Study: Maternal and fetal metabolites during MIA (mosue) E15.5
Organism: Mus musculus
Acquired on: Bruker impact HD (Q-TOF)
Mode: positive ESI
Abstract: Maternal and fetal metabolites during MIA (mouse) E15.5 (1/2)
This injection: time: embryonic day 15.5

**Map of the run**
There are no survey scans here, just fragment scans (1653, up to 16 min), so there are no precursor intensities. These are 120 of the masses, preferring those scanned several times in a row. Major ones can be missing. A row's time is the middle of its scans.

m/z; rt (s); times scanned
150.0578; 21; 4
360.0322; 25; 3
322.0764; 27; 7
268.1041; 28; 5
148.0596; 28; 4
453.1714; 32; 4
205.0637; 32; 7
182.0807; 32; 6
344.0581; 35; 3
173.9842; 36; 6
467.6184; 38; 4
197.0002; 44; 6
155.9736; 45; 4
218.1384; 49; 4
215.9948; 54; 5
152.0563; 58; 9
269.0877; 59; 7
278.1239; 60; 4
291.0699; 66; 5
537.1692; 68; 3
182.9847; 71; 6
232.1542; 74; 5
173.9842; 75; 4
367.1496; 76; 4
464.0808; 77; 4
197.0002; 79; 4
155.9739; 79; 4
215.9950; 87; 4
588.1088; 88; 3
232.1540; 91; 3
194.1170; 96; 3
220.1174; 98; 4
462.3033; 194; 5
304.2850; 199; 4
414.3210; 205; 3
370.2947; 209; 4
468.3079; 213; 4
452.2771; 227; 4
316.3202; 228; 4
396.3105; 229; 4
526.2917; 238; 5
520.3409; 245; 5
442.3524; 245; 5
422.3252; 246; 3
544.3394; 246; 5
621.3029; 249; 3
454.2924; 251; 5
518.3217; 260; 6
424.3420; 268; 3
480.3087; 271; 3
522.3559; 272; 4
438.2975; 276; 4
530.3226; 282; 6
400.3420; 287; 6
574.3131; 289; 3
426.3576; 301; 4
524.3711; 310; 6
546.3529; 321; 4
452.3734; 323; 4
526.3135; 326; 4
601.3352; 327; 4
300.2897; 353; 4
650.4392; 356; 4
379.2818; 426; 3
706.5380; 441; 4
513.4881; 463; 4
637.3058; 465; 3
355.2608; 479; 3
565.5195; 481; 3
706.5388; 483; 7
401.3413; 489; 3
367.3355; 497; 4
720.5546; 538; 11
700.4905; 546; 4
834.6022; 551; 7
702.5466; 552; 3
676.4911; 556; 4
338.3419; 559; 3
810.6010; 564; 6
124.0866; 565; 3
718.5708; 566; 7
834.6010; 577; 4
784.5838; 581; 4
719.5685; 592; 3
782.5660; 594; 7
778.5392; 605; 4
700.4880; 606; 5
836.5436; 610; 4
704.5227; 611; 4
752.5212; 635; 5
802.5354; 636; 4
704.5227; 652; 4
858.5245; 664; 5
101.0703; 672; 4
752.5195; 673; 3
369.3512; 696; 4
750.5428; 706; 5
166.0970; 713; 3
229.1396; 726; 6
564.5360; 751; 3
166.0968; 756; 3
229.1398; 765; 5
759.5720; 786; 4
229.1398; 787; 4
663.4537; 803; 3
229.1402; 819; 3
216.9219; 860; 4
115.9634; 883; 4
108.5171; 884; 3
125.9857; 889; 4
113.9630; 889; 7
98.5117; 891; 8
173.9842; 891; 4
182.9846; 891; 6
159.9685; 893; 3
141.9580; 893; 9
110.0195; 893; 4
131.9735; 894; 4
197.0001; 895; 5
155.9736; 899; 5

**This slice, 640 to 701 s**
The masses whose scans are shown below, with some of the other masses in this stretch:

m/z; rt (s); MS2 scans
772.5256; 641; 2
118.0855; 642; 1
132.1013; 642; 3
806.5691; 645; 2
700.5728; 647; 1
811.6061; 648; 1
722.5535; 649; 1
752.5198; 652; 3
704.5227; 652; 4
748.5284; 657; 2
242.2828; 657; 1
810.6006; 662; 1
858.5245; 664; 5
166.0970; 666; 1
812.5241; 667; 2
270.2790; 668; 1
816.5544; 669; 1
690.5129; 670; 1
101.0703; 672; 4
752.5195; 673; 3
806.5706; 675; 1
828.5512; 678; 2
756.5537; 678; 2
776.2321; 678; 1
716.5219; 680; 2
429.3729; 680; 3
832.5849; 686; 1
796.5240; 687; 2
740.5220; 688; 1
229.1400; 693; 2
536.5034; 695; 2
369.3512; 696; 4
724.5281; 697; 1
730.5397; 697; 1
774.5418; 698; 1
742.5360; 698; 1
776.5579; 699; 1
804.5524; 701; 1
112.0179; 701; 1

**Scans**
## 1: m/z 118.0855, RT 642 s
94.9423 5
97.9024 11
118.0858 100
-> Ion formula C5H12NO2+; adduct and structure open. A better scan would help confirm this.

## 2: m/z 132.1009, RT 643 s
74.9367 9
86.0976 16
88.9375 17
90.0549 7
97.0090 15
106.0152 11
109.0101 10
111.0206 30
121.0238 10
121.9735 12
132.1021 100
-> Ion formula C6H14NO2+; adduct and structure open. A better scan would help confirm this.

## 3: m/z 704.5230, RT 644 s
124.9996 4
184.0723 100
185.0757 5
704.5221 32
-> PC 30:1, C38H74NO8P, [M+H]+; phosphatidylcholine by its class-specific fragments.
Peaks:
m/z 704.5221 C38H75NO8P+ precursor
m/z 184.0723 C5H15NO4P+
m/z 124.9996 C2H6O4P+

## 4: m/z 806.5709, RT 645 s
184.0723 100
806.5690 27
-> Likely formula C46H80NO8P ([M+H]+, ion C46H81NO8P+).
Peaks:
m/z 806.5690 C46H81NO8P+ precursor
m/z 184.0723 C5H15NO4P+

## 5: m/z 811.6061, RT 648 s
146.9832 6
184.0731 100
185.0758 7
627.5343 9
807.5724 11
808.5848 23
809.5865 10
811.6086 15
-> Likely the lipid PC 38:4 (C46H84NO8P, [M+H]+). The selected precursor is its M+1 isotope peak.

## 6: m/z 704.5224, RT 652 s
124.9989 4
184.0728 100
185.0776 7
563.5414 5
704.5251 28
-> PC 30:1, C38H74NO8P, [M+H]+; phosphatidylcholine by its class-specific fragments. Only the total of carbons and double bonds is known.
Peaks:
m/z 704.5251 C38H75NO8P+ precursor
m/z 184.0728 C5H15NO4P+
m/z 124.9989 C2H6O4P+

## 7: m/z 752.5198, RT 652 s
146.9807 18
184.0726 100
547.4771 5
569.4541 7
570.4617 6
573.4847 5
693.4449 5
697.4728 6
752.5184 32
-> Ion formula C40H76NNaO8P+; adduct and structure open.
Peaks:
m/z 752.5184 C40H76NNaO8P+ precursor
m/z 697.4728 C37H71NaO8P+ (C3H5N lost)
m/z 693.4449 C37H67NaO8P+ (C3H9N lost)
m/z 146.9807 C2H5NaO4P+

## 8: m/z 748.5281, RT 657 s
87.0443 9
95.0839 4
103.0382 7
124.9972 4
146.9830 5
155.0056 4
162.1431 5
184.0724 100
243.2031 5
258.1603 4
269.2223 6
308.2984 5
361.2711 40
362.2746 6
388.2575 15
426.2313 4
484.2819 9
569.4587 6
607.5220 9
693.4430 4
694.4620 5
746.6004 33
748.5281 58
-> Best ion formula, uncertain: C43H75NO7P+. Class: Glycerophospholipids.
Peaks:
m/z 748.5281 C43H75NO7P+ precursor
m/z 484.2819 C25H43NO6P+
m/z 388.2575 C24H36O4+•
m/z 361.2711 C23H37O3+
m/z 184.0724 C5H15NO4P+
m/z 146.9830 C4H4O4P+
m/z 103.0382 C4H7O3+
m/z 87.0443 C4H7O2+

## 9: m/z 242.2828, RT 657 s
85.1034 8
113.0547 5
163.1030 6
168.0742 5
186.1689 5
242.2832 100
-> Best ion formula, uncertain: C16H36N+. A better scan would help confirm this.

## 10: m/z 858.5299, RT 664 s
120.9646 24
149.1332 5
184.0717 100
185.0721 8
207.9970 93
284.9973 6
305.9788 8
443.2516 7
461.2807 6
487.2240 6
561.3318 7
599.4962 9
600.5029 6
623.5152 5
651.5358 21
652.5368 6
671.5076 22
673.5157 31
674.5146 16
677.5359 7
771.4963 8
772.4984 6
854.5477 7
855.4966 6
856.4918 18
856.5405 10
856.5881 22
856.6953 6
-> PS 42:9, C48H76NO10P, [M+H]+; phosphatidylserine by its class-specific fragments. Only the total of carbons and double bonds is known.
Peaks:
m/z 561.3318 C32H50O6P+
m/z 487.2240 C27H36O6P+

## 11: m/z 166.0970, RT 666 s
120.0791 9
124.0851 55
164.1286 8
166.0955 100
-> Best ion formula, uncertain: C8H12N3O+. A better scan would help confirm this.

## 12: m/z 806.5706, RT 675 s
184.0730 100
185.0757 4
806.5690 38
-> PC 38:6, C46H80NO8P, [M+H]+; phosphatidylcholine by its class-specific fragments. Sum composition; the individual chains are not resolved.
Peaks:
m/z 184.0730 C5H15NO4P+

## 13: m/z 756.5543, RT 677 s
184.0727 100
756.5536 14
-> [M+H]+ of PC 34:3, C42H78NO8P (rule-based lipid annotation).
Peaks:
m/z 756.5536 C42H79NO8P+ precursor
m/z 184.0727 C5H15NO4P+

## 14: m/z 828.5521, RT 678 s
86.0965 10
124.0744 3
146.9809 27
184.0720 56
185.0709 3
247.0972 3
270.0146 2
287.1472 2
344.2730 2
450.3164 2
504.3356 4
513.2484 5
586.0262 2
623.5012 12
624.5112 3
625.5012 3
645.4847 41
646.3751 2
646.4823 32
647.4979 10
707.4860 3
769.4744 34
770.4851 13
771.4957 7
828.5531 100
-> Comes out with scan 12, and the two masses fit one molecule, C46H80NO8P, as [M+H]+ there and [M+Na]+ here. So this ion is probably C46H80NNaO8P+.
Peaks:
m/z 828.5531 C46H80NNaO8P+ precursor
m/z 770.4851 C43H72NaO8P+•
m/z 769.4744 C43H71NaO8P+ (C3H9N lost)
m/z 146.9809 C2H5NaO4P+
m/z 124.0744 C7H10NO+
m/z 86.0965 C5H12N+

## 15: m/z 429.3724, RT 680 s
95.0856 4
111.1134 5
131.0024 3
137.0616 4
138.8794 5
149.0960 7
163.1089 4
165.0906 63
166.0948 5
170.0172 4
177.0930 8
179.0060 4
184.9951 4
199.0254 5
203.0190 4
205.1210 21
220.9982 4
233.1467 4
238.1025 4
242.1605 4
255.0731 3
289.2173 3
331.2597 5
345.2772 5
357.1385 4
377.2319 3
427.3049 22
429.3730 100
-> Ion formula C29H49O2+; adduct and structure open.
Peaks:
m/z 429.3730 C29H49O2+ precursor
m/z 345.2772 C23H37O2+ (C6H12 lost)
m/z 205.1210 C13H17O2+
m/z 165.0906 C10H13O2+
m/z 149.0960 C10H13O+
m/z 95.0856 C7H11+

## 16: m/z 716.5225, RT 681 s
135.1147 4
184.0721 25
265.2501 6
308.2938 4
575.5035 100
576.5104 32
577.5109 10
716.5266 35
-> Ion formula C39H75NO8P+; adduct and structure open.
Peaks:
m/z 716.5266 C39H75NO8P+ precursor
m/z 576.5104 C33H71NO4P+ (C6H4O4 lost)
m/z 575.5035 C37H67O4+ (C2H8NO4P lost)
m/z 308.2938 C20H38NO+
m/z 184.0721 C5H15NO4P+

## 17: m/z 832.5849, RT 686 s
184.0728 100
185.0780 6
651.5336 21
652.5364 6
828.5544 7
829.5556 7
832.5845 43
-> Likely formula C48H82NO8P ([M+H]+, ion C48H83NO8P+). Class: Glycerophospholipids.
Peaks:
m/z 832.5845 C48H83NO8P+ precursor
m/z 651.5336 C43H71O4+ (C5H12NO4P lost)
m/z 184.0728 C5H15NO4P+

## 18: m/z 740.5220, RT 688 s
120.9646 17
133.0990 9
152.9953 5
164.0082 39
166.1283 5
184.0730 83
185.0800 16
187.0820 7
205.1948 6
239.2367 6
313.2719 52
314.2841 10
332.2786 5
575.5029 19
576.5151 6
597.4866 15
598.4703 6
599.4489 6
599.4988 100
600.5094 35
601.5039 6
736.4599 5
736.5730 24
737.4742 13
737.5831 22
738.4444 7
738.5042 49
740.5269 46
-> Ion formula C41H75NO8P+; adduct and structure open. Class: Glycerophospholipids.
Peaks:
m/z 740.5269 C41H75NO8P+ precursor
m/z 600.5094 C35H71NO4P+ (C6H4O4 lost)
m/z 599.4988 C39H67O4+ (C2H8NO4P lost)
m/z 597.4866 C39H65O4+
m/z 575.5029 C37H67O4+ (C4H8NO4P lost)
m/z 332.2786 C18H38NO4+
m/z 314.2841 C22H36N+
m/z 313.2719 C19H37O3+
m/z 239.2367 C16H31O+
m/z 205.1948 C15H25+
m/z 185.0800 C9H13O4+
m/z 184.0730 C5H15NO4P+

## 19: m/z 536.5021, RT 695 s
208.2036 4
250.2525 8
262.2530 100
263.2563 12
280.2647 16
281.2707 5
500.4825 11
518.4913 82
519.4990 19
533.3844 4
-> Likely formula C34H65NO3 ([M+H]+, ion C34H66NO3+).
Peaks:
m/z 518.4913 C34H64NO2+ (H2O lost)
m/z 500.4825 C34H62NO+ (2 H2O lost)
m/z 262.2530 C18H32N+
m/z 250.2525 C17H32N+

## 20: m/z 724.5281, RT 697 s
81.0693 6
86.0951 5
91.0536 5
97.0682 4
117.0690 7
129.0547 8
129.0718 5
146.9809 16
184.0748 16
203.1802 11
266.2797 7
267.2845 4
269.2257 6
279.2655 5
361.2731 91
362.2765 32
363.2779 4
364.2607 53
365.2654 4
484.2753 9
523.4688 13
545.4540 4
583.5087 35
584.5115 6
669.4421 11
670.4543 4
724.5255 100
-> Ion formula C41H75NO7P+; adduct and structure open.
Peaks:
m/z 724.5255 C41H75NO7P+ precursor
m/z 583.5087 C39H67O3+ (C2H8NO4P lost)
m/z 545.4540 C35H61O4+ (C6H14NO3P lost)
m/z 523.4688 C33H63O4+
m/z 361.2731 C23H37O3+
m/z 269.2257 C20H29+
m/z 184.0748 C12H10NO+
m/z 129.0547 C6H9O3+
m/z 117.0690 C9H9+
m/z 91.0536 C7H7+
m/z 81.0693 C6H9+

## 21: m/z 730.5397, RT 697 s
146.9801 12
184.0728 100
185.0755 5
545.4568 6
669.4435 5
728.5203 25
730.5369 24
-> Likely formula C40H76NO8P ([M+H]+, ion C40H77NO8P+). Class: Glycerophospholipids.
Peaks:
m/z 730.5369 C40H77NO8P+ precursor
m/z 184.0728 C5H15NO4P+

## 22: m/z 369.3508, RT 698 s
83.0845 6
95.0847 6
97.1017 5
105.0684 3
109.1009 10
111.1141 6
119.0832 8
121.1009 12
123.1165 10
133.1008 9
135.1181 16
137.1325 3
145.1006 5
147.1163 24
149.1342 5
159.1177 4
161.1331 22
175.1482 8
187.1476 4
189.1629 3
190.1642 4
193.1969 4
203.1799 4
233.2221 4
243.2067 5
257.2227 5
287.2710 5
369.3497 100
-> Ion formula C27H45+; adduct and structure open. Class: Steroids and steroid derivatives.
Peaks:
m/z 369.3497 C27H45+ precursor
m/z 287.2710 C21H35+ (C6H10 lost)
m/z 189.1629 C14H21+ (C13H24 lost)
m/z 187.1476 C14H19+ (C13H26 lost)
m/z 175.1482 C13H19+ (C14H26 lost)
m/z 147.1163 C11H15+
m/z 145.1006 C11H13+
m/z 137.1325 C10H17+
m/z 133.1008 C10H13+
m/z 123.1165 C9H15+
m/z 121.1009 C9H13+
m/z 109.1009 C8H13+
m/z 97.1017 C7H13+
m/z 95.0847 C7H11+
m/z 83.0845 C6H11+

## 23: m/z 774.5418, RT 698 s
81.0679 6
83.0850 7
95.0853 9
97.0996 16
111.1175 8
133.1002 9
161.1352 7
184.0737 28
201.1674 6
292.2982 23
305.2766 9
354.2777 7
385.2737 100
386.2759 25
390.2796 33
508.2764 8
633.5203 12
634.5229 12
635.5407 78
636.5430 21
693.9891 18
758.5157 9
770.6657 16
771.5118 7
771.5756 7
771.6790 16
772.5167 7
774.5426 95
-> Ion formula C45H77NO7P+; adduct and structure open.
Peaks:
m/z 774.5426 C45H77NO7P+ precursor
m/z 635.5407 C43H71O3+ (C2H6NO4P lost)
m/z 390.2796 C27H36NO+
m/z 385.2737 C25H37O3+
m/z 354.2777 C24H36NO+
m/z 292.2982 C20H38N+
m/z 184.0737 C5H15NO4P+
m/z 133.1002 C10H13+
m/z 95.0853 C7H11+
m/z 83.0850 C6H11+

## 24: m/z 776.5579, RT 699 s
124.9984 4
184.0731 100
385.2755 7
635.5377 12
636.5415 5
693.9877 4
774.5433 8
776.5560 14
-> Ion formula C45H79NO7P+; adduct and structure open.
Peaks:
m/z 776.5560 C45H79NO7P+ precursor
m/z 635.5377 C43H71O3+ (C2H8NO4P lost)
m/z 184.0731 C5H15NO4P+

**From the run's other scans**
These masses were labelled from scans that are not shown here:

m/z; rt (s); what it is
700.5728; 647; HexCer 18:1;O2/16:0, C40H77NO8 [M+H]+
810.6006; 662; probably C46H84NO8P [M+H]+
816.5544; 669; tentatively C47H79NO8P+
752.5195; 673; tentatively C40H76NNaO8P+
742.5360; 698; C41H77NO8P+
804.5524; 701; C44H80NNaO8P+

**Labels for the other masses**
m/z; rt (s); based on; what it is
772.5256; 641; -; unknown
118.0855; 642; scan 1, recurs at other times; probably C5H12NO2+ (perhaps background, or a peak's tail)
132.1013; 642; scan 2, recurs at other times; probably C6H14NO2+ (perhaps background, or a peak's tail)
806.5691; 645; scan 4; probably C46H80NO8P [M+H]+
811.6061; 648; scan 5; perhaps an isotope peak of C46H85NO8P+
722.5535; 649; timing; probably [M+Na]+ of the molecule that gives 700.5728 (HexCer 18:1;O2/16:0)
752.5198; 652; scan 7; C40H76NNaO8P+
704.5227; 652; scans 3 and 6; PC 30:1, C38H74NO8P [M+H]+
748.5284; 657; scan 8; tentatively C43H75NO7P+
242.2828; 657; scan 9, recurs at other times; tentatively C16H36N+ (perhaps background, or a peak's tail)
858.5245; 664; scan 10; PS 42:9, C48H76NO10P [M+H]+
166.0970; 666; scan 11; tentatively C8H12N3O+
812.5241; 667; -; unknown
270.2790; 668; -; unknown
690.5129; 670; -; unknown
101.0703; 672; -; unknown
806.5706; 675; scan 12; PC 38:6, C46H80NO8P [M+H]+
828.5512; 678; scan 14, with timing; probably [M+Na]+ of the molecule that gives 806.5706 (PC 38:6)
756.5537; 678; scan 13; PC 34:3, C42H78NO8P [M+H]+
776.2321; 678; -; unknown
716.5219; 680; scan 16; C39H75NO8P+
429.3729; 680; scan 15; C29H49O2+
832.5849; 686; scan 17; probably C48H82NO8P [M+H]+
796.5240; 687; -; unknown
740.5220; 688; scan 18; C41H75NO8P+
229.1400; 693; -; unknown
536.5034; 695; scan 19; probably C34H65NO3 [M+H]+
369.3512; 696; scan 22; C27H45+
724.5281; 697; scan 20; C41H75NO7P+
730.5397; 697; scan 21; probably C40H76NO8P [M+H]+
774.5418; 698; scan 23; C45H77NO7P+
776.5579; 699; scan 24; C45H79NO7P+
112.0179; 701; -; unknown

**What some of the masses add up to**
- At 647 s, 2 masses probably come from one molecule, HexCer 18:1;O2/16:0 (C40H77NO8): 700.5728 [M+H]+ and 722.5535 [M+Na]+.
- At 675 s, 2 masses probably come from one molecule, PC 38:6 (C46H80NO8P): 806.5706 [M+H]+ and 828.5512 [M+Na]+.